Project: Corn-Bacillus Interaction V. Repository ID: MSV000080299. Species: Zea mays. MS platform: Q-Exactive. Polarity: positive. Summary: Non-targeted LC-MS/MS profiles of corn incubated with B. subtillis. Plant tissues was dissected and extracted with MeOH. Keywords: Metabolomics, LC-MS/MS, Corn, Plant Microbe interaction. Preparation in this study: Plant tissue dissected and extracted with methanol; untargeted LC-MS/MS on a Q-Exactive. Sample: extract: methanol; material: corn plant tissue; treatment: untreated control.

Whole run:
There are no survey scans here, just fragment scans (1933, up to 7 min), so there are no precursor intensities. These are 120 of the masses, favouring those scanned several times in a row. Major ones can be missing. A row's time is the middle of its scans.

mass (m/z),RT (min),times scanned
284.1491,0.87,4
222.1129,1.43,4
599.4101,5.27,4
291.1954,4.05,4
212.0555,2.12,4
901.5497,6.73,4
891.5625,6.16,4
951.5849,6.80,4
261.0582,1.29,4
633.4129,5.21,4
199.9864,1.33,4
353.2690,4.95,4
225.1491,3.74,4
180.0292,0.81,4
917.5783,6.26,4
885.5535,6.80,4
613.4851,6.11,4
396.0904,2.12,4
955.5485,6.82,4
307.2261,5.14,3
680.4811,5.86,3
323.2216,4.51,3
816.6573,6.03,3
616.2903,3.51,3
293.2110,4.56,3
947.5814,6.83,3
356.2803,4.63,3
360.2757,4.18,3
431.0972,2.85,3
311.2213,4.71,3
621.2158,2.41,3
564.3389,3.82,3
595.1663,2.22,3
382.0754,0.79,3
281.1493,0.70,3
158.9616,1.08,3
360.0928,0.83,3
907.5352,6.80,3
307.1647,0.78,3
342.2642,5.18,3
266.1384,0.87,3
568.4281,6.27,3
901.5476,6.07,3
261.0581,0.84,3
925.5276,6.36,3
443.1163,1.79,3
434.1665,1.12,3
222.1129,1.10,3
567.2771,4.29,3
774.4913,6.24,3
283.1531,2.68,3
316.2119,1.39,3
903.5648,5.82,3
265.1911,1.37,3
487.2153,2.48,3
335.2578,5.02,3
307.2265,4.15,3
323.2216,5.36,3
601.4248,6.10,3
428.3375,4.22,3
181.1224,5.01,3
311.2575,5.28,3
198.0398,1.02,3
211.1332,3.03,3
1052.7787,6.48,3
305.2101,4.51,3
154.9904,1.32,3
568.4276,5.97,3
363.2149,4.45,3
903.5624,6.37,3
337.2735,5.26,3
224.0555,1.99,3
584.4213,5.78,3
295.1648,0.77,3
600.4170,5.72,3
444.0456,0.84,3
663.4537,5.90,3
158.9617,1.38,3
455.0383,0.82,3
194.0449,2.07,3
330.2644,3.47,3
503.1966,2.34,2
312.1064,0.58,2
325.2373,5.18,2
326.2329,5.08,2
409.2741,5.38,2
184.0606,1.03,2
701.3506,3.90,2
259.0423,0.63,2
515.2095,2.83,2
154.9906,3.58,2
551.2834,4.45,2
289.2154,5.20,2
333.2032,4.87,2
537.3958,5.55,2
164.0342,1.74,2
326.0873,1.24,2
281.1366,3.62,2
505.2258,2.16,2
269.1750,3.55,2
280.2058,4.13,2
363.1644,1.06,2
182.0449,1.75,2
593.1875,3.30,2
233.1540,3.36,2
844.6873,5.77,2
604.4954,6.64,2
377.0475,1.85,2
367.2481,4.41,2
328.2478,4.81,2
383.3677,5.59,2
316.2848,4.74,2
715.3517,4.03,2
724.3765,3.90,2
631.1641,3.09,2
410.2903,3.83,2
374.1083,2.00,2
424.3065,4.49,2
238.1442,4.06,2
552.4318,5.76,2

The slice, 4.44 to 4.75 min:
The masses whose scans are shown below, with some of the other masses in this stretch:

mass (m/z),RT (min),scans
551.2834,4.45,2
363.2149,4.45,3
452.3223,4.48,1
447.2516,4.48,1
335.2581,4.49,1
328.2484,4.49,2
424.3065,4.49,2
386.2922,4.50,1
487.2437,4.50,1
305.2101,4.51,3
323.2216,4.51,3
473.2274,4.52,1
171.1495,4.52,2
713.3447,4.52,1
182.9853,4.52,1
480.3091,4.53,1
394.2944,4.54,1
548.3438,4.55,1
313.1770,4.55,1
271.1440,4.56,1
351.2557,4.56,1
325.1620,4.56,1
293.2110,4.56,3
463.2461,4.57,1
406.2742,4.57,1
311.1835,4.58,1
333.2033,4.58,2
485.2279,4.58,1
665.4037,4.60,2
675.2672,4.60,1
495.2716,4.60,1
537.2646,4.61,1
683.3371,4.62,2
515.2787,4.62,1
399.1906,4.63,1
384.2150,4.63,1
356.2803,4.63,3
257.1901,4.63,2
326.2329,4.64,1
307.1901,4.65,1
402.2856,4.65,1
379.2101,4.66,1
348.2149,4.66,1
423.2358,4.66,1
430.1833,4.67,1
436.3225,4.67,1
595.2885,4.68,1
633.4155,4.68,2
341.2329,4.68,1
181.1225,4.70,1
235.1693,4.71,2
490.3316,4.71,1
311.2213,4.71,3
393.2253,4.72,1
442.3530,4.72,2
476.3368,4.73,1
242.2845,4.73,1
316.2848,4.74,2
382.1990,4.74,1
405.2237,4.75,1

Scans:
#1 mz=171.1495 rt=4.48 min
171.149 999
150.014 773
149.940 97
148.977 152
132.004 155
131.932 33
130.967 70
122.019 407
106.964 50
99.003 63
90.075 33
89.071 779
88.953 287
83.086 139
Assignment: Best ion formula, uncertain: C9H19N2O+. This spectrum alone may not be enough to confirm it.

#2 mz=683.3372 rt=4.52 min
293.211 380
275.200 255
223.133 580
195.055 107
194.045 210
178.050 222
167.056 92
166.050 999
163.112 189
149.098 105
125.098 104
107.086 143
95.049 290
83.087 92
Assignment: Fragments with one fitting formula: 163.112 C11H15O+, 107.086 C8H11+, 95.049 C6H7O+.

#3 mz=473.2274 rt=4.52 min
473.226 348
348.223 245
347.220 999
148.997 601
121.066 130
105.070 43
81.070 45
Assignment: Fragments: 347.220 C19H32NaO4+, 148.997 C2H7NaO4P+, 121.066 C8H9O+, 105.070 C8H9+, 81.070 C6H9+. Best ion formula, uncertain: C21H39NaO8P+.
Candidates for C21H39O8P [M+Na]+, with the chance of each: CCC=CCCCCCCCC(=O)OC(COC(=O)CCC)COP(=O)(O)OCC: 0.10; something else: 0.90

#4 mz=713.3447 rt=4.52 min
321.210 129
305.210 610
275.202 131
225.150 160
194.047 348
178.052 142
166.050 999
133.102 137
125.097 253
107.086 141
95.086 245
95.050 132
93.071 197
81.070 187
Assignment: Fragments with one fitting formula: 95.086 C7H11+, 95.050 C6H7O+, 93.071 C7H9+, 81.070 C6H9+.

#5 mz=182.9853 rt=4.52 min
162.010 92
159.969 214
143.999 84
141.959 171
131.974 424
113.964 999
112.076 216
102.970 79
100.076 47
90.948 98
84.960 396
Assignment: Likely inorganic or metal-containing ion.

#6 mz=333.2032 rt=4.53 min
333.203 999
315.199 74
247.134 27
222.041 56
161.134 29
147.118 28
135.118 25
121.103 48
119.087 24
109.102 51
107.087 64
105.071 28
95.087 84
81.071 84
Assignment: Best ion formula, uncertain: C18H30NaO4+. A better scan would help confirm this.

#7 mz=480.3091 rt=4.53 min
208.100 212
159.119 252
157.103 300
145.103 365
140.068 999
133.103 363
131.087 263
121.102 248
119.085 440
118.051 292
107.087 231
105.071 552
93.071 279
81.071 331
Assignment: Fragments with one fitting formula: 119.085 C9H11+, 81.071 C6H9+.

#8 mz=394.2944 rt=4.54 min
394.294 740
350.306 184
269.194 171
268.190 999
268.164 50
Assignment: Precursor loses CO2 to 350.306. Best ion formula, uncertain: C23H40NO4+. A better scan would help confirm this.

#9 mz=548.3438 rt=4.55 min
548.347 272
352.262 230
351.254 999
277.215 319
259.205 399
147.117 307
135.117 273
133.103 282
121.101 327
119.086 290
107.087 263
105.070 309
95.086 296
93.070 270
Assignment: Assigned ions: 351.254 C21H35O4+, 259.205 C18H27O+. The ion is C27H50NO10+.

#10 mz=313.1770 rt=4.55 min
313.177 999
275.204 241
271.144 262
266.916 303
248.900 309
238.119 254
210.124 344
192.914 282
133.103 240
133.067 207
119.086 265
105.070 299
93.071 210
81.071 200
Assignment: The ion is C18H26NaO3+. This ion alone may not settle the call. Some main peaks are unassigned, so the spectrum may be mixed.

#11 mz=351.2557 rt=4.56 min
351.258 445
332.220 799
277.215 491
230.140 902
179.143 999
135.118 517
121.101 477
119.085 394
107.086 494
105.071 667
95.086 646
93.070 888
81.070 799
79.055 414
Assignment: Fragments with one fitting formula: 119.085 C9H11+, 107.086 C8H11+, 95.086 C7H11+, 93.070 C7H9+, 81.070 C6H9+.

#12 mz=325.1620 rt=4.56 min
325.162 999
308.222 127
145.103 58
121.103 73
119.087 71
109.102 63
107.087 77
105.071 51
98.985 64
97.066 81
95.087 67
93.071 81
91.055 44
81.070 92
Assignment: Best ion formula, uncertain: C15H26NaO6+. This ion alone may not settle the call.

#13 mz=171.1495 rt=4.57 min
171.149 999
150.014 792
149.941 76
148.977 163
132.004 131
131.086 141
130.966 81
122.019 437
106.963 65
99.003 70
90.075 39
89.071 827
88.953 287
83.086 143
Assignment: Best ion formula, uncertain: C9H19N2O+. This spectrum alone may not be enough to confirm it.

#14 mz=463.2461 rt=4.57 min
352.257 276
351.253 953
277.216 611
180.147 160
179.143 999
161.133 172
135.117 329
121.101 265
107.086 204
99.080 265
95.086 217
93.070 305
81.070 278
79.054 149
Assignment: Fragments with one fitting formula: 135.117 C10H15+, 99.080 C6H11O+, 95.086 C7H11+, 93.070 C7H9+, 81.070 C6H9+.

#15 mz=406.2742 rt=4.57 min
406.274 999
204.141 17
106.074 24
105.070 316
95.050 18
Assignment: Fragments with one fitting formula: 105.070 C8H9+, 95.050 C6H7O+.

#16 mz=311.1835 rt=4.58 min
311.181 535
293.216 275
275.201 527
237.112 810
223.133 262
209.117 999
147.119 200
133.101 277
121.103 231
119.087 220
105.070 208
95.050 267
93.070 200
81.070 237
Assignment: Fragments with one fitting formula: 133.101 C10H13+, 105.070 C8H9+, 93.070 C7H9+, 81.070 C6H9+.

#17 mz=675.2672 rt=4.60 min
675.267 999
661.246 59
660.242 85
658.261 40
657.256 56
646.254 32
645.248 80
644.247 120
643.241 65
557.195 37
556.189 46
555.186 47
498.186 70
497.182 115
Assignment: Precursor loses H2O to 657.256, CH4O to 643.241. Tentative formulas, best first: C32H40FN4O11+, score 0.83; C35H39N4O10+, score 0.15. The first would be C32H39FN4O11 as [M+H]+. If C32H40FN4O11+: peaks explained: 657.256 C32H38FN4O10+, 643.241 C31H36FN4O10+, 556.189 C31H27FN3O6+.

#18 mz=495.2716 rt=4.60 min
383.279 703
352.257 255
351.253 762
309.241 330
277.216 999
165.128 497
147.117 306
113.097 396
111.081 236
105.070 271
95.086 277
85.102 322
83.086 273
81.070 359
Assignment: Fragments with one fitting formula: 165.128 C11H17O+, 147.117 C11H15+, 105.070 C8H9+, 95.086 C7H11+, 81.070 C6H9+. Tentative formulas, best first: C25H39N2O8+, score 0.12.

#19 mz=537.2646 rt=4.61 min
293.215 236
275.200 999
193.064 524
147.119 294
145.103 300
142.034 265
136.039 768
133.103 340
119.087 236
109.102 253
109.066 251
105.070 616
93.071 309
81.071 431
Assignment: Fragments with one fitting formula: 105.070 C8H9+.

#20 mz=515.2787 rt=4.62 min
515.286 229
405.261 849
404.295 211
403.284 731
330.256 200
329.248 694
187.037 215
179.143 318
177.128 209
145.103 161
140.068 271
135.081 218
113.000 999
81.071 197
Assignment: Fragments with one fitting formula: 135.081 C9H11O+.

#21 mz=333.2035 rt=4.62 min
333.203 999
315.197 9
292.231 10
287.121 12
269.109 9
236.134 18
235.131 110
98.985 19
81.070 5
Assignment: Fragments: 235.131 C12H20NaO3+, 81.070 C6H9+. C18H30NaO4+; most likely C18H30O4 as [M+Na]+. No structure assigned.
Candidates for C18H30O4 [M+Na]+, with the chance of each: 12-[(Z)-1-hydroxyhex-3-enoxy]dodeca-9,11-dienoic acid, CCC=CCC(O)OC=CC=CCCCCCCCC(=O)O: 0.18; something else: 0.82

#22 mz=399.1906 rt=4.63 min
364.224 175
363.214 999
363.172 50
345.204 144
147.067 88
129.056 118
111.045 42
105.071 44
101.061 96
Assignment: Precursor loses HCl to 363.214. C19H33ClNaO5+; most likely C19H33ClO5 as [M+Na]+. No structure assigned.
Candidates for C19H33ClO5 [M+Na]+, with the chance of each: O=C(O)CCCCCCC1C(O)CC(O)C1C(O)=CCCCCCCl: 0.07; O=C(O)CCCCCCC1C(O)CC(O)C1C=CC(O)CCCCCl: 0.04; something else: 0.89

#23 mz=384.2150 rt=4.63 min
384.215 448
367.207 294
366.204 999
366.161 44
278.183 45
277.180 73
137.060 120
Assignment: Precursor loses H2O to 366.204. C21H31NNaO4+; most likely C21H31NO4 as [M+Na]+. No structure assigned. A better scan would help confirm this.

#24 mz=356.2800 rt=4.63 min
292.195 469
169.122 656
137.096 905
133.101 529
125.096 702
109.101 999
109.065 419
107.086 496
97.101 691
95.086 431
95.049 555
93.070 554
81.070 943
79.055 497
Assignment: C20H38NO4+; most likely C20H34O4 as [M+NH4]+. No structure assigned. A better scan would help confirm this.

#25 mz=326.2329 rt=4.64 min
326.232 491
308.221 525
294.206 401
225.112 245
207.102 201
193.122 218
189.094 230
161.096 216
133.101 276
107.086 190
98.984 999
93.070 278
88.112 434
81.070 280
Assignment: Precursor loses H2O to 308.221, CH4O to 294.206. C18H32NO4+; most likely C18H31NO4 as [M+H]+. No structure assigned.

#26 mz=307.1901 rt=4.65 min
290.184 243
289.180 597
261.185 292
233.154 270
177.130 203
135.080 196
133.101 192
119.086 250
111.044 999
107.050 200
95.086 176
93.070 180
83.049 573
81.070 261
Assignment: Precursor loses H2O to 289.180, CH2O2 to 261.185. Fragments: 289.180 C18H25O3+, 111.044 C6H7O2+, 83.049 C5H7O+. Tentatively the lipid FA 18:5;O2 (C18H26O4, [M+H]+).

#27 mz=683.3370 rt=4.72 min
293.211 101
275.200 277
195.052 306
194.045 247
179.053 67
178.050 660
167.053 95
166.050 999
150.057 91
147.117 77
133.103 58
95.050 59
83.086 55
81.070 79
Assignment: Fragments with one fitting formula: 147.117 C11H15+, 83.086 C6H11+, 81.070 C6H9+.

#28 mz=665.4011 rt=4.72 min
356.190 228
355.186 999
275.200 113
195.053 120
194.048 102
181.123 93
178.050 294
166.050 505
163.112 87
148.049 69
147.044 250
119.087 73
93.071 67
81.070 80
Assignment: Fragments with one fitting formula: 163.112 C11H15O+, 81.070 C6H9+.

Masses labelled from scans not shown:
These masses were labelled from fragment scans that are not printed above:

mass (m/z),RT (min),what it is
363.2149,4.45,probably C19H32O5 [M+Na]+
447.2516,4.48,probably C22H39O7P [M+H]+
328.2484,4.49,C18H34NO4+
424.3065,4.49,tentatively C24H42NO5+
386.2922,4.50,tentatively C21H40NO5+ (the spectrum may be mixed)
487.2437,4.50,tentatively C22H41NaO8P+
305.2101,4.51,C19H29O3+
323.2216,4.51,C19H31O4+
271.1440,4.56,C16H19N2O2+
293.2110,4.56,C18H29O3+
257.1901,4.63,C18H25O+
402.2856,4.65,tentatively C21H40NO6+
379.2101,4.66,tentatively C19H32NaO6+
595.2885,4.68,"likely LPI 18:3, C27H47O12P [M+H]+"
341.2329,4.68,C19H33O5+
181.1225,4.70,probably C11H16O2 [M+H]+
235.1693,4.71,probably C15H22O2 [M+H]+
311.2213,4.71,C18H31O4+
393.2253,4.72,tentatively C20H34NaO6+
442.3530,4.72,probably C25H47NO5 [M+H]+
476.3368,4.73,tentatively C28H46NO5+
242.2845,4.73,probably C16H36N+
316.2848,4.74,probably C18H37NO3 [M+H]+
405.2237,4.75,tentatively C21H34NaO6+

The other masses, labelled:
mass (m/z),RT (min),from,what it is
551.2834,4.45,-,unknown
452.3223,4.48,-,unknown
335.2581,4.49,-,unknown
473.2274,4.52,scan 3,tentatively C21H39NaO8P+
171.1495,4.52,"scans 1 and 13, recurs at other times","tentatively C9H19N2O+ (perhaps background, or a peak's tail)"
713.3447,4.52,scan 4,unknown
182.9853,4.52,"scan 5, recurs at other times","probably an inorganic or metal-containing ion (perhaps background, or a peak's tail)"
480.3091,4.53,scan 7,unknown
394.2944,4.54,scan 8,tentatively C23H40NO4+
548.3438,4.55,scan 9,C27H50NO10+
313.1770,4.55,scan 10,probably C18H26NaO3+ (the spectrum may be mixed)
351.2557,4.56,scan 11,unknown
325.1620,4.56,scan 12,tentatively C15H26NaO6+
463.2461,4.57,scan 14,unknown
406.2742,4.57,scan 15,unknown
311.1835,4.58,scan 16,unknown
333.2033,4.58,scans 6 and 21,probably C18H30O4 [M+Na]+
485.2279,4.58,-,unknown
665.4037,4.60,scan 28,unknown
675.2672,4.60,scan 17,unknown
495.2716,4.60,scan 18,unknown
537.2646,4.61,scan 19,unknown
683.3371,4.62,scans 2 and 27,unknown
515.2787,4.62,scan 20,unknown
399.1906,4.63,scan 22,probably C19H33ClO5 [M+Na]+
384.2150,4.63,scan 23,probably C21H31NO4 [M+Na]+
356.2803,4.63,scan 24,probably C20H34O4 [M+NH4]+
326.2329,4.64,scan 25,probably C18H31NO4 [M+H]+
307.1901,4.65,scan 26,"tentatively FA 18:5;O2, C18H26O4 [M+H]+"
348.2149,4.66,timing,probably [M+Na]+ of the molecule that gives 326.2329 (C18H31NO4)
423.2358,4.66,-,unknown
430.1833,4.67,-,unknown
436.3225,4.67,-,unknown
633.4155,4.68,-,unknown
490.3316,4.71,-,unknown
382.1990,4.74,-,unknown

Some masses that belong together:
- At 4.64 min, 2 masses probably come from one molecule, C18H31NO4: 326.2329 [M+H]+ and 348.2149 [M+Na]+.